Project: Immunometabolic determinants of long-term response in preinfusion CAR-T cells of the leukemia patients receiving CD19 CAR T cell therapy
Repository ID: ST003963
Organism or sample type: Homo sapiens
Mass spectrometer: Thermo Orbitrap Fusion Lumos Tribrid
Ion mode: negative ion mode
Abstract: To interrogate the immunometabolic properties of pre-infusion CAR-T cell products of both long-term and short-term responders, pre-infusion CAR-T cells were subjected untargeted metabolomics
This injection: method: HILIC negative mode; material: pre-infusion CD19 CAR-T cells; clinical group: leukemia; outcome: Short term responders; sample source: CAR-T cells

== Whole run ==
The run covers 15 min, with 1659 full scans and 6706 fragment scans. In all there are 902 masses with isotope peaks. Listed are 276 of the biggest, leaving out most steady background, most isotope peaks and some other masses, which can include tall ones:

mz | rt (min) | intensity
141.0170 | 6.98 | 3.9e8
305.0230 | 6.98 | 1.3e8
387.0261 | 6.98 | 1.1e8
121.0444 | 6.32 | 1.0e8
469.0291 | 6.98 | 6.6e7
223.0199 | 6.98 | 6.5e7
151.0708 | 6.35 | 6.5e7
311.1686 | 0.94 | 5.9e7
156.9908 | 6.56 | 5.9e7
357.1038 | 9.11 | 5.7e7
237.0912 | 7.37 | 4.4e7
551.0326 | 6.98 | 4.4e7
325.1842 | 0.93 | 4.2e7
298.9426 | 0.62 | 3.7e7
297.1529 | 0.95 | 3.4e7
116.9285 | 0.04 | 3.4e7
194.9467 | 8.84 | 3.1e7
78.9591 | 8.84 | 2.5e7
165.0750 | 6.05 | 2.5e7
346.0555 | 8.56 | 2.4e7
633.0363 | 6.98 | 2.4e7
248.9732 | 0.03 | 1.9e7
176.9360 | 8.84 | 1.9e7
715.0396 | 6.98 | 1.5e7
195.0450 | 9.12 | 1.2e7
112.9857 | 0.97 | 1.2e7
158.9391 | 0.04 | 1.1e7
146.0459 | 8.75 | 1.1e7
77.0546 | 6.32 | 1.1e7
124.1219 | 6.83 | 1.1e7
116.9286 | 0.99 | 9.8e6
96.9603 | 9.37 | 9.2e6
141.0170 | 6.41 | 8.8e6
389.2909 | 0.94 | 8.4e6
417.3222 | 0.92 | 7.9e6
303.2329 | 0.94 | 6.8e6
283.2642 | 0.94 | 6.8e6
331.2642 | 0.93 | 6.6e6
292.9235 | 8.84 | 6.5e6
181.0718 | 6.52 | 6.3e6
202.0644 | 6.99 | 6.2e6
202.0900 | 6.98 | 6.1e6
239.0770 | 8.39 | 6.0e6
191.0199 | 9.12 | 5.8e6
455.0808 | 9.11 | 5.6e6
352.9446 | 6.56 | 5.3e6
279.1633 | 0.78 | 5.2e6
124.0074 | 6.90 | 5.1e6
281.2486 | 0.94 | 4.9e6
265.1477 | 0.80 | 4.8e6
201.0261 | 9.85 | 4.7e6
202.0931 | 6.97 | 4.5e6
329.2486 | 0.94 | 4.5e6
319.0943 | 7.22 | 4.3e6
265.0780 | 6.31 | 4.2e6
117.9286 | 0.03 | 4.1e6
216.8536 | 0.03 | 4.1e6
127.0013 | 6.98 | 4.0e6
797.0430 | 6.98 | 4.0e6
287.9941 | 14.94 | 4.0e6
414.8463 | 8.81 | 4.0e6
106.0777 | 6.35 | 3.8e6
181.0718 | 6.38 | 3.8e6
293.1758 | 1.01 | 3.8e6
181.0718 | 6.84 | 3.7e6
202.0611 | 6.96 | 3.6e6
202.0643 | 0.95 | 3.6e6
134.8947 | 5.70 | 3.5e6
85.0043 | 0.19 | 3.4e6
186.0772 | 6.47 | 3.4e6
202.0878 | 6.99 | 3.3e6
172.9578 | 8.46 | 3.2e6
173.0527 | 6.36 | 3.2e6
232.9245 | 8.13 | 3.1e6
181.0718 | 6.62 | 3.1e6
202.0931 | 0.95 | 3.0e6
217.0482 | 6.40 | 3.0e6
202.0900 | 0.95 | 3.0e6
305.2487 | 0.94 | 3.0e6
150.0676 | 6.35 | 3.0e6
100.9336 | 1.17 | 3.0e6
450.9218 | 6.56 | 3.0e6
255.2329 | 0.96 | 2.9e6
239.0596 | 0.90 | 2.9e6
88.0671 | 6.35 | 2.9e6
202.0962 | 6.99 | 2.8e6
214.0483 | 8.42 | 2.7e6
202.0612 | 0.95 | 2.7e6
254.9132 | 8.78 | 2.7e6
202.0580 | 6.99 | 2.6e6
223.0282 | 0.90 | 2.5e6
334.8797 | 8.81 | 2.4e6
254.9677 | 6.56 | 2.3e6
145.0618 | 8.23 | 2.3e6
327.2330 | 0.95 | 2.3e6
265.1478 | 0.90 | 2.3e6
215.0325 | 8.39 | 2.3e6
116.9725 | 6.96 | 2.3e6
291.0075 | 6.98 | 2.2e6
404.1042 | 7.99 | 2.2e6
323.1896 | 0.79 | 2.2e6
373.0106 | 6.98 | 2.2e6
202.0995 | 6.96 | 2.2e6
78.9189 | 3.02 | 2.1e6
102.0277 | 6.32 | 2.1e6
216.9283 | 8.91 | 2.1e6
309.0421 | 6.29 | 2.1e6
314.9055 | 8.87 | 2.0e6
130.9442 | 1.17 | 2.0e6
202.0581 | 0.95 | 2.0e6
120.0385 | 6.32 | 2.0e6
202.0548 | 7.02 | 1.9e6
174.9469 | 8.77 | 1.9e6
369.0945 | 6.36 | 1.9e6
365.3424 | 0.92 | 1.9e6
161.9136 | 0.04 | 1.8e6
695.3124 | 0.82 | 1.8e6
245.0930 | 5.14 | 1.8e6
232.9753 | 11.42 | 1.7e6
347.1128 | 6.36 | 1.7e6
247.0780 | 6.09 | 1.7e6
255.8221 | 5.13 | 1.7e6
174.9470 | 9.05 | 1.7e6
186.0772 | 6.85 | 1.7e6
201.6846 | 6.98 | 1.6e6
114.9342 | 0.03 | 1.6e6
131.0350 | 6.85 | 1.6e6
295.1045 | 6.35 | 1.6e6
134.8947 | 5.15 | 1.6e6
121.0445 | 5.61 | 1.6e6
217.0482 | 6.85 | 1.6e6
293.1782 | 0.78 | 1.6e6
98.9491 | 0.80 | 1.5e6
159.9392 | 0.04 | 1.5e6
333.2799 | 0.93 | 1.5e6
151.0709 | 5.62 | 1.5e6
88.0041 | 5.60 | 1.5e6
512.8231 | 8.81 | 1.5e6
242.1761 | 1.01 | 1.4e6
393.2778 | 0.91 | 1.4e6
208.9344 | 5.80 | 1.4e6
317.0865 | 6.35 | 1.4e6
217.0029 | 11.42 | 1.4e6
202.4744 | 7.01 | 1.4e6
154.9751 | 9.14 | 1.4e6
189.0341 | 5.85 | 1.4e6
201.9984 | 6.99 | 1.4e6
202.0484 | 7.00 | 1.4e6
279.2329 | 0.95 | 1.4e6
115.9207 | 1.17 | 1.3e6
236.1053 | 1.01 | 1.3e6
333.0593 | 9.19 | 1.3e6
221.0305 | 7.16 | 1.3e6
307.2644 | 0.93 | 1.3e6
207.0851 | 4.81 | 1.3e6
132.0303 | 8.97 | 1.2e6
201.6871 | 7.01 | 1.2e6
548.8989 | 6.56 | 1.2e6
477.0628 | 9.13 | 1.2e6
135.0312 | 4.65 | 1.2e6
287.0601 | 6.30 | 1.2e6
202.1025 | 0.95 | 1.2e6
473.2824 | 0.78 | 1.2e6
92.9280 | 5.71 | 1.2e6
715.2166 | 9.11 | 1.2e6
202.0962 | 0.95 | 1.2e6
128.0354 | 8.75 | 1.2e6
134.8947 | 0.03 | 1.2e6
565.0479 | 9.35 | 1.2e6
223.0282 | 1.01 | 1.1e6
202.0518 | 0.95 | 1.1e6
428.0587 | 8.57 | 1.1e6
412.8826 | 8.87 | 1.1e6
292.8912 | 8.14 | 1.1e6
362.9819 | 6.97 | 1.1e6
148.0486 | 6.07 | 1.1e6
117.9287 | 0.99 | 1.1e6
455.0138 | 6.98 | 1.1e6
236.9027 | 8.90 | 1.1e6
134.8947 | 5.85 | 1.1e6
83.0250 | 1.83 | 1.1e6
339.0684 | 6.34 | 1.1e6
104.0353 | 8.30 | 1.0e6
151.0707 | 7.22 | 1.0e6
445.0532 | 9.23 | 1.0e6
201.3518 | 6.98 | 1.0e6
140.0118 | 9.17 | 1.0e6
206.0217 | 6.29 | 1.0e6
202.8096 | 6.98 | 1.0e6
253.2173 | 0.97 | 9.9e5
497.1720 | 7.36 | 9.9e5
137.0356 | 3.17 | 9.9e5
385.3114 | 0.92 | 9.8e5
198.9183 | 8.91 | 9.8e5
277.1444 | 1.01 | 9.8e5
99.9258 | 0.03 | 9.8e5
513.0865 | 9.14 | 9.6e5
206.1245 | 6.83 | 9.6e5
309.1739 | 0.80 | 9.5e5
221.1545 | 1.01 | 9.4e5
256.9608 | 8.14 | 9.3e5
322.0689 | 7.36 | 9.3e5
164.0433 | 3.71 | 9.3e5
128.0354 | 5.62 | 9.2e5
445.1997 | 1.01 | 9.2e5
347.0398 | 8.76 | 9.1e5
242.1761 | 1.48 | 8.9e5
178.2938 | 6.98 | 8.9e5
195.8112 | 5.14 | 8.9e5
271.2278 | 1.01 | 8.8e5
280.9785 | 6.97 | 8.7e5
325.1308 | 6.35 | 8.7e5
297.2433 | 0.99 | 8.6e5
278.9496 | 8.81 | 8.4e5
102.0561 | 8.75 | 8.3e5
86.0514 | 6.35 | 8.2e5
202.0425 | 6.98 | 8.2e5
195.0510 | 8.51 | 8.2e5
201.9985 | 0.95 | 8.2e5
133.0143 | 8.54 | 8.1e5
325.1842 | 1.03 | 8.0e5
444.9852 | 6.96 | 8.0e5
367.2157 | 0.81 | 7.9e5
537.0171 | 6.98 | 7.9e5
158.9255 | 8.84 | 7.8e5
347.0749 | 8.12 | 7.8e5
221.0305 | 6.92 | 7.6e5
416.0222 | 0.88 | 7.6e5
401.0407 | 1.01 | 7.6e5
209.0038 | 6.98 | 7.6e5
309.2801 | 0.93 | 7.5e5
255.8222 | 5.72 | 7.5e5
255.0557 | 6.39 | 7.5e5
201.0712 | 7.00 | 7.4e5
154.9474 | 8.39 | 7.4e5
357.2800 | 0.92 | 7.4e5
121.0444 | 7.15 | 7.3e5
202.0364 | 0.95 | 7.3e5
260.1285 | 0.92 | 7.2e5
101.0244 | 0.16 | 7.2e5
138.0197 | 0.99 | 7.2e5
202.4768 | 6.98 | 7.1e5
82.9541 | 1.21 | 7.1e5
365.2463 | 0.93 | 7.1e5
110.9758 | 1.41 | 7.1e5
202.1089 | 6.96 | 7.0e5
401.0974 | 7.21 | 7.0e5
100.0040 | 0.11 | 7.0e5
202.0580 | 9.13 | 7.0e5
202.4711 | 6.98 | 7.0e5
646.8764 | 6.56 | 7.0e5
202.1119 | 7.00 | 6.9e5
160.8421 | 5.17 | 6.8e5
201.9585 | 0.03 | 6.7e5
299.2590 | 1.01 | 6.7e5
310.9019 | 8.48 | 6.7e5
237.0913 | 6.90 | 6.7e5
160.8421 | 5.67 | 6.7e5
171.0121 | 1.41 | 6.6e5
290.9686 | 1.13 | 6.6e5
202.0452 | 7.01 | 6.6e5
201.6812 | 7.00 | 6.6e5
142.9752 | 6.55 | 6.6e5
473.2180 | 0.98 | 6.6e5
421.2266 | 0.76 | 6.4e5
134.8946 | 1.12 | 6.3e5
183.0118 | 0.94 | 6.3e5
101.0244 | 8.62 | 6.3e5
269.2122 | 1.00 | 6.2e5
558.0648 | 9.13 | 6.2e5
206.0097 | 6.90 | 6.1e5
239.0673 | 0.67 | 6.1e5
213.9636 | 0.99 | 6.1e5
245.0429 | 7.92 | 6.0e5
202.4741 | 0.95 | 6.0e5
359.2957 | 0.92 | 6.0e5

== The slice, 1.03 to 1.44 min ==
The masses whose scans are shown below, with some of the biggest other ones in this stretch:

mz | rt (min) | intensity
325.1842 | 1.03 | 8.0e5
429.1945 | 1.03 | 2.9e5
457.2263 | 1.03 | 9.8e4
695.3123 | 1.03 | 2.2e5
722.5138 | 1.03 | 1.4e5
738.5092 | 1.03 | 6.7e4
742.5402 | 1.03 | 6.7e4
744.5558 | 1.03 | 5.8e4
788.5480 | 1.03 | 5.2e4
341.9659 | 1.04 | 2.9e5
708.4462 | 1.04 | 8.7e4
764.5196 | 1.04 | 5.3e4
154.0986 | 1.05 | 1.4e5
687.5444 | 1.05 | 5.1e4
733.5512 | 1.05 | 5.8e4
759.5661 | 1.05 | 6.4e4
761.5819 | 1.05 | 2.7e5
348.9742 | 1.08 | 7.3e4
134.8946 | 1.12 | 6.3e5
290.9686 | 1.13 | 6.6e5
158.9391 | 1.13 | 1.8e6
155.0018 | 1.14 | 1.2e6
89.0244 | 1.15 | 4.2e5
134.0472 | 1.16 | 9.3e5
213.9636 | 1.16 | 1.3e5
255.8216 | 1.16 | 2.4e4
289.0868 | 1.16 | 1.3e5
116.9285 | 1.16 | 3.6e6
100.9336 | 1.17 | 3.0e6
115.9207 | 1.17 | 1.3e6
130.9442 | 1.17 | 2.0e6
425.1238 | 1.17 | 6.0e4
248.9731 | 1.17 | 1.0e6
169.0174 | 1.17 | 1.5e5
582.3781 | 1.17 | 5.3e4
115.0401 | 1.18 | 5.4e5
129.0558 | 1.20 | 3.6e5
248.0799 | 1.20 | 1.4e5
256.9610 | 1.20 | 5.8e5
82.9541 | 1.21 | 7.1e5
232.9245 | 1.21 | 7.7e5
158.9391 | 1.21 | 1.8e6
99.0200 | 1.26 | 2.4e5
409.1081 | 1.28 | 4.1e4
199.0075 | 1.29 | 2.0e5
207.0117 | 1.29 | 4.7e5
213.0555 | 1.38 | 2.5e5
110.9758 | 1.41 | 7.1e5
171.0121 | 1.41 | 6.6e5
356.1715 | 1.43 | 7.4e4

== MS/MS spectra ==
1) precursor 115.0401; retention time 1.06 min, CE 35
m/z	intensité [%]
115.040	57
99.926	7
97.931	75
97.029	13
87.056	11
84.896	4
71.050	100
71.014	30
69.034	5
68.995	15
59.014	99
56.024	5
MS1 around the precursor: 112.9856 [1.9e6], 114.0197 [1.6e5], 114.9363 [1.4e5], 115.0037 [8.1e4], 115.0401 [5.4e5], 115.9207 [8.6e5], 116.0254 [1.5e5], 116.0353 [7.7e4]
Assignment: Ion formula C5H7O3-; adduct and structure open. Estimated probability 1.00.
Peak formulas, by exact mass: 59.014: C2H3O2- (C3H4O lost); 69.034: C4H5O- (CH2O2 lost); 71.014: C3H3O2- (C2H4O lost); 71.050: C4H7O- (CO2 lost); 97.029: C5H5O2- (H2O lost); 115.040: C5H7O3- (precursor)

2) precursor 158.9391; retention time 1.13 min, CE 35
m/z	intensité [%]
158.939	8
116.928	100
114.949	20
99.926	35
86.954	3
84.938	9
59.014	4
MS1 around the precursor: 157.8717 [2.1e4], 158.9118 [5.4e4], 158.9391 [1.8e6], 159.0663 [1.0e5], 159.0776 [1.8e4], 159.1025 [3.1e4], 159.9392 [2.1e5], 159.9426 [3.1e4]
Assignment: Reads as inorganic or metal-containing ion. Estimated probability 0.80.

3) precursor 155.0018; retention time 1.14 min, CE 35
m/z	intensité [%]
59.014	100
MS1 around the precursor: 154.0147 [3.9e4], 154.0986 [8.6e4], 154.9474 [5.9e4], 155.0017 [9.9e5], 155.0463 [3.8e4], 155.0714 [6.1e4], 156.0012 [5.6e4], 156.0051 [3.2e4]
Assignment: Tentative composition C3H7O5S-. This spectrum alone may not be enough to confirm it. Estimated probability 0.84.
Peak formulas, by exact mass: 59.014: C2H3O2- (CH4O3S lost)
Possible structures for C3H8O5S [M-H]- (probability): LLQ, O=S(=O)(O)CC(O)CO, p=45%; 2,2-dihydroxypropane-1-sulfonic acid, CC(O)(O)CS(=O)(=O)O, p=3%; something else, p=52%

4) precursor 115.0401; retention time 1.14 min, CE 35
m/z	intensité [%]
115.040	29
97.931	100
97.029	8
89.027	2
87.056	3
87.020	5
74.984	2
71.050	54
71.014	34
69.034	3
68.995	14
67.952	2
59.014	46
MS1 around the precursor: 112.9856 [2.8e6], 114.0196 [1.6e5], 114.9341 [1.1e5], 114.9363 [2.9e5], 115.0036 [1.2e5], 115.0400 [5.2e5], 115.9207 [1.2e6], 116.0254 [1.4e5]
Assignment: Ion formula C5H7O3-; adduct and structure open. Estimated probability 1.00. The spectrum may be mixed.
Peak formulas, by exact mass: 59.014: C2H3O2- (C3H4O lost); 71.014: C3H3O2- (C2H4O lost); 71.050: C4H7O- (CO2 lost); 97.029: C5H5O2- (H2O lost); 115.040: C5H7O3- (precursor)

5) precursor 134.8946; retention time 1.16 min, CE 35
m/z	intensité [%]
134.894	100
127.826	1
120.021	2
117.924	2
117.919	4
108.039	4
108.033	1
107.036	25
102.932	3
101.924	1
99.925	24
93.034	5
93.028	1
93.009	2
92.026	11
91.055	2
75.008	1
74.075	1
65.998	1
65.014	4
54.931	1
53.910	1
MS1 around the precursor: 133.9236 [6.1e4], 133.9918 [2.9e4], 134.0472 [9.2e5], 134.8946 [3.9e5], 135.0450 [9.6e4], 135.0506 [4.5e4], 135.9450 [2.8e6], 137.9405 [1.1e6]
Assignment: Reads as inorganic or metal-containing ion. A better scan would help confirm this. Estimated probability 0.78.

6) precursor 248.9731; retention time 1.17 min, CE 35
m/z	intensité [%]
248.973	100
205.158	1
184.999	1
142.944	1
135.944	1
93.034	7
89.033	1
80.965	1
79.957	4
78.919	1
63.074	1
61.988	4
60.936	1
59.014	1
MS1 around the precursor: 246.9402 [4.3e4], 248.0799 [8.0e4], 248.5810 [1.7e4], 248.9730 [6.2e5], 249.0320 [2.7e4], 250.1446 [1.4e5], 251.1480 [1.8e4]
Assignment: No formula scored well. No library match.

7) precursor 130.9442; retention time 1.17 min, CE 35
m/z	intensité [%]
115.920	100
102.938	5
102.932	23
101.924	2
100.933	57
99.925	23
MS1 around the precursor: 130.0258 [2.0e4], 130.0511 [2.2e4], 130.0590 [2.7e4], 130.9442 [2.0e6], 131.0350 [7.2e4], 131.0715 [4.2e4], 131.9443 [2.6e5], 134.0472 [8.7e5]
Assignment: Reads as inorganic or metal-containing ion. Estimated probability 0.80.

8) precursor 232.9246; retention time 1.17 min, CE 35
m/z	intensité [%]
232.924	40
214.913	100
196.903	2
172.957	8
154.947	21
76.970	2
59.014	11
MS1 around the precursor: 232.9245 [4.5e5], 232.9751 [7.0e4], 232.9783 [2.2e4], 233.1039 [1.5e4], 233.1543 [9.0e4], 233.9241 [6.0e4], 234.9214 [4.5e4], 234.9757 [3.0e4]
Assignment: Reads as inorganic or metal-containing ion. Estimated probability 0.80.

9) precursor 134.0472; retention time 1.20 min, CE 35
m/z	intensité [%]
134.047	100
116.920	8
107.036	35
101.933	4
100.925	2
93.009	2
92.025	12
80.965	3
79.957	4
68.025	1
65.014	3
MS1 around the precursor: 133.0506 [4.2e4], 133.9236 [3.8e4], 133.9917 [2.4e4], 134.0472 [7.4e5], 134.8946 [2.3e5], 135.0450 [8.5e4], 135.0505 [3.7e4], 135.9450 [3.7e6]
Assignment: [M-H]- of C5H5N5; probably Adenine, Nc1nc[nH]c2ncnc1-2 or a near isomer. Estimated probability 0.73.
Peak formulas, by exact mass: 65.014: C3HN2- (C2H3N3 lost); 92.025: C4H2N3- (CH2N2 lost); 107.036: C4H3N4- (HCN lost); 134.047: C5H4N5- (precursor)
Possible structures for C5H5N5 [M-H]- (probability): Adenine, Nc1nc[nH]c2ncnc1-2, p=45%; something else, p=55%

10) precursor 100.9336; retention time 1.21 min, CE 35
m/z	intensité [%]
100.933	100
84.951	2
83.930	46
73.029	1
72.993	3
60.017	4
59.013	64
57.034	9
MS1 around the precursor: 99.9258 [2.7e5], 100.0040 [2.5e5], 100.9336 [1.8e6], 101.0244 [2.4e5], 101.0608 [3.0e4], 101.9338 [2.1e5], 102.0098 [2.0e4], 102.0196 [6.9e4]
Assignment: No formula scored well. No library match.

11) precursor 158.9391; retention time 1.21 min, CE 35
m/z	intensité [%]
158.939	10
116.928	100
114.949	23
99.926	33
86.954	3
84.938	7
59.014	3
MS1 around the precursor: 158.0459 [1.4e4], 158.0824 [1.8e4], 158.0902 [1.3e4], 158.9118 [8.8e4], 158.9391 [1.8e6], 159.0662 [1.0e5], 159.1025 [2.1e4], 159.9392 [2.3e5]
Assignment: Reads as inorganic or metal-containing ion. Estimated probability 0.80.

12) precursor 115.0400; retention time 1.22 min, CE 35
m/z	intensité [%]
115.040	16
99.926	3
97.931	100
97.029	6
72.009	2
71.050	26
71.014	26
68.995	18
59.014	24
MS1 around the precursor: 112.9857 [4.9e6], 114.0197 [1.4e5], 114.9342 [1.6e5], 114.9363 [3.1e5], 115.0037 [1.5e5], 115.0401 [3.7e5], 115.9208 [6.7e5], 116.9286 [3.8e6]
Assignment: Ion formula C5H7O3-; adduct and structure open. The spectrum may be mixed.

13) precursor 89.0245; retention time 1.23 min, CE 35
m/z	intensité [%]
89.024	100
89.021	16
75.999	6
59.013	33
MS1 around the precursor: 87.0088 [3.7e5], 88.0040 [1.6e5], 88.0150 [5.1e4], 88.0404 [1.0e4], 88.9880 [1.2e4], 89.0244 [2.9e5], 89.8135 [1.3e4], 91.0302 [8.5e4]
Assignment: Likely formula C3H6O3 ([M-H]-, ion C3H5O3-). A better scan would help confirm this. Estimated probability 0.88.
Peak formulas, by exact mass: 59.013: C2H3O2- (CH2O lost); 89.024: C3H5O3- (precursor)

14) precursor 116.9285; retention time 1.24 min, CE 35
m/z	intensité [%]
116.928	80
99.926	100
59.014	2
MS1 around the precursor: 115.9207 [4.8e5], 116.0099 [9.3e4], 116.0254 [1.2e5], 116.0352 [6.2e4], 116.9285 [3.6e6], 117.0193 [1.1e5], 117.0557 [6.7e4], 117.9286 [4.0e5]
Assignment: Reads as inorganic or metal-containing ion. A better scan would help confirm this. Estimated probability 0.78.

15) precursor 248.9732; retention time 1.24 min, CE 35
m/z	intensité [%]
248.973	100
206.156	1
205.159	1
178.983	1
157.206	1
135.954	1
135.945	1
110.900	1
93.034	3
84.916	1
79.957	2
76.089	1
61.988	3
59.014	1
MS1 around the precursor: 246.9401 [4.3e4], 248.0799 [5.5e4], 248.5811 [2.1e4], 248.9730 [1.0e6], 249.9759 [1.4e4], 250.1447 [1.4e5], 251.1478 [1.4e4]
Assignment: No formula scored well. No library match.

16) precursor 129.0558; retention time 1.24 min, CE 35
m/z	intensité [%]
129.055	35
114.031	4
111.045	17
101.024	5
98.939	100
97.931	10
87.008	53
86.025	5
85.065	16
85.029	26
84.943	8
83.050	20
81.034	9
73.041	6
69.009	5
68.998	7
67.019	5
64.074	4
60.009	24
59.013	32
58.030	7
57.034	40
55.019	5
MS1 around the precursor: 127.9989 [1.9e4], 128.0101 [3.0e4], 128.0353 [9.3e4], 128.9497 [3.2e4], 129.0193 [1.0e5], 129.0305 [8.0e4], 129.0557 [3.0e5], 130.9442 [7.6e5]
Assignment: Ion formula C6H9O3-; adduct and structure open. Estimated probability 0.98.
Peak formulas, by exact mass: 55.019: C3H3O- (C3H6O2 lost); 57.034: C3H5O- (C3H4O2 lost); 59.013: C2H3O2- (C4H6O lost); 67.019: C4H3O- (C2H6O2 lost); 68.998: C3HO2- (C3H8O lost); 81.034: C5H5O- (CH4O2 lost); 83.050: C5H7O- (CH2O2 lost); 85.029: C4H5O2- (C2H4O lost); 85.065: C5H9O- (CO2 lost); 87.008: C3H3O3- (C3H6 lost); 101.024: C4H5O3- (C2H4 lost); 111.045: C6H7O2- (H2O lost); 129.055: C6H9O3- (precursor)

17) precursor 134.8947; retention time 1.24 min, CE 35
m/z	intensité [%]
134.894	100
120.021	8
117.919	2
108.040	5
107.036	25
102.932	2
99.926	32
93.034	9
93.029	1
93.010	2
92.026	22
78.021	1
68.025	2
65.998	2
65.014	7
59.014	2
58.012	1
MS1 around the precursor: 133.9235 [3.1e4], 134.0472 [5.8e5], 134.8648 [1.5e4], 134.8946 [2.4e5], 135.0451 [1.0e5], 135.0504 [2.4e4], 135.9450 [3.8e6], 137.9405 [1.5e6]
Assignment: Reads as inorganic or metal-containing ion. A better scan would help confirm this. Estimated probability 0.78.

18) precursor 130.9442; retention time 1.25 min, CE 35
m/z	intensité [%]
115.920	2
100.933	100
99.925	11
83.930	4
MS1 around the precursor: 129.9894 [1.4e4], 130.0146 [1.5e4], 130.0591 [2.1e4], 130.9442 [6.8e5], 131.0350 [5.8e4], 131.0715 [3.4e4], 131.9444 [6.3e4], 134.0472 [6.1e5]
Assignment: Reads as inorganic or metal-containing ion. Estimated probability 0.80.

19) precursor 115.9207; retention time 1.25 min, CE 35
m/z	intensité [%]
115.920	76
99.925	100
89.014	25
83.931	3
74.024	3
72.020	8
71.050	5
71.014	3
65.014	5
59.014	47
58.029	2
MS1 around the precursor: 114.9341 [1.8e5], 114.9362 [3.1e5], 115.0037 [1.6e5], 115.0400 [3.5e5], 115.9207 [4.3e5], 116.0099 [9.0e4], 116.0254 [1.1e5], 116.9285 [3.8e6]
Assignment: No formula scored well. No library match.

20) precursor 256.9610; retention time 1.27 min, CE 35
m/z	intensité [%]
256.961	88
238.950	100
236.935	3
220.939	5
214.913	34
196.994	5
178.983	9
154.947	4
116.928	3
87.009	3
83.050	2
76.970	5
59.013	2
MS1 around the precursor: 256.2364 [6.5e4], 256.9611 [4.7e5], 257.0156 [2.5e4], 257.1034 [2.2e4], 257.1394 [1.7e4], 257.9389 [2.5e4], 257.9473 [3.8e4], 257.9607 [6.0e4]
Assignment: Reads as inorganic or metal-containing ion. Estimated probability 0.80.

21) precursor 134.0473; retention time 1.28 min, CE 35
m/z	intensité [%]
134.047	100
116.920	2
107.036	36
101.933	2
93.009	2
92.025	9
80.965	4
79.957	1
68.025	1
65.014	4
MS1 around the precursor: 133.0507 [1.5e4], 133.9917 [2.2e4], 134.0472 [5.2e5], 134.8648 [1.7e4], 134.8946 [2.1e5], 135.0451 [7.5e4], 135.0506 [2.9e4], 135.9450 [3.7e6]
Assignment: [M-H]- of C5H5N5; probably Adenine, Nc1nc[nH]c2ncnc1-2 or a near isomer. Estimated probability 0.73.
Peak formulas, by exact mass: 65.014: C3HN2- (C2H3N3 lost); 92.025: C4H2N3- (CH2N2 lost); 107.036: C4H3N4- (HCN lost); 134.047: C5H4N5- (precursor)
Possible structures for C5H5N5 [M-H]- (probability): Adenine, Nc1nc[nH]c2ncnc1-2, p=45%; something else, p=55%

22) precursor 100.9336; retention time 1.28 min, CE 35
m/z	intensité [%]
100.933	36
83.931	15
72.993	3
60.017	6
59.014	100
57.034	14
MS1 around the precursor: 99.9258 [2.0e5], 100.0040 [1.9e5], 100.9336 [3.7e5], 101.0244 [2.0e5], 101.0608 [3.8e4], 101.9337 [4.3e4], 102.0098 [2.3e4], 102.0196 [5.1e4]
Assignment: No formula scored well. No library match.

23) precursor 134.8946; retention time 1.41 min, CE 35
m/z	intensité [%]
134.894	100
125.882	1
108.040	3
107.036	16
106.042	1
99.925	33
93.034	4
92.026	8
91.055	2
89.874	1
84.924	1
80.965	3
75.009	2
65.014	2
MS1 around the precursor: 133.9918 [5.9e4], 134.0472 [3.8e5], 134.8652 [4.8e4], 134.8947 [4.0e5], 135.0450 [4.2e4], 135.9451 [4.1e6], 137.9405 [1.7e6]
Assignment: No formula scored well. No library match.

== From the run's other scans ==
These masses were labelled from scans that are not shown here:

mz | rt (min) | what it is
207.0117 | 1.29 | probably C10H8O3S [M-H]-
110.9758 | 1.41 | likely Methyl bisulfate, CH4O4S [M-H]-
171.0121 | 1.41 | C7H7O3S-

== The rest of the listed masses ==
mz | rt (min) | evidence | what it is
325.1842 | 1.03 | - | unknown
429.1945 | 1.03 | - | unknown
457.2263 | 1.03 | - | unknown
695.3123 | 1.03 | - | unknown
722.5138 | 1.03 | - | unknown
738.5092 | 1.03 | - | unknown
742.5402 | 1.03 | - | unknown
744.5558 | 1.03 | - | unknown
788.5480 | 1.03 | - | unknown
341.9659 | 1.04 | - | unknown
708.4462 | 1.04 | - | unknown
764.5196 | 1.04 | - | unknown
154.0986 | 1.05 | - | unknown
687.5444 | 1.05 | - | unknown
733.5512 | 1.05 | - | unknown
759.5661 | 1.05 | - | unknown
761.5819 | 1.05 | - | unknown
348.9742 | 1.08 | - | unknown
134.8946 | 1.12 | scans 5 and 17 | probably an inorganic or metal-containing ion
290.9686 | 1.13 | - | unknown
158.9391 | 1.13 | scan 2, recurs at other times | probably an inorganic or metal-containing ion (perhaps background, or a peak's tail)
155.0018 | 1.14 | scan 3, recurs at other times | tentatively C3H7O5S- (perhaps background, or a peak's tail)
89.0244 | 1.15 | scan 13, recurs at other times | probably C3H6O3 [M-H]- (perhaps background, or a peak's tail)
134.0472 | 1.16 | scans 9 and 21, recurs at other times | likely Adenine or an isomer, C5H5N5 [M-H]- (perhaps background, or a peak's tail)
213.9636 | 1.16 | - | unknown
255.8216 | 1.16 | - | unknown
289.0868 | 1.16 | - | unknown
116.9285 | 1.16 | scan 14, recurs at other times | probably an inorganic or metal-containing ion (perhaps background, or a peak's tail)
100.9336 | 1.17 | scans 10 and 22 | unknown
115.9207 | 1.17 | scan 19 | unknown
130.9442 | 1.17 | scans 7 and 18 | probably an inorganic or metal-containing ion
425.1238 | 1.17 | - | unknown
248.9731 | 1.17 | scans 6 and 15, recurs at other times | unknown (perhaps background, or a peak's tail)
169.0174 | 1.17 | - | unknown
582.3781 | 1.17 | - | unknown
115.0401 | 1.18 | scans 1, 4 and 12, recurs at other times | C5H7O3- (perhaps background, or a peak's tail)
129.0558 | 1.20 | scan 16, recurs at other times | C6H9O3- (perhaps background, or a peak's tail)
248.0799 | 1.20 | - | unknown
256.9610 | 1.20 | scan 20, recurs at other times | probably an inorganic or metal-containing ion (perhaps background, or a peak's tail)
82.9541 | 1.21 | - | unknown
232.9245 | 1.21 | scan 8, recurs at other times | probably an inorganic or metal-containing ion (perhaps background, or a peak's tail)
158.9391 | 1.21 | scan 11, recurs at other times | probably an inorganic or metal-containing ion (perhaps background, or a peak's tail)
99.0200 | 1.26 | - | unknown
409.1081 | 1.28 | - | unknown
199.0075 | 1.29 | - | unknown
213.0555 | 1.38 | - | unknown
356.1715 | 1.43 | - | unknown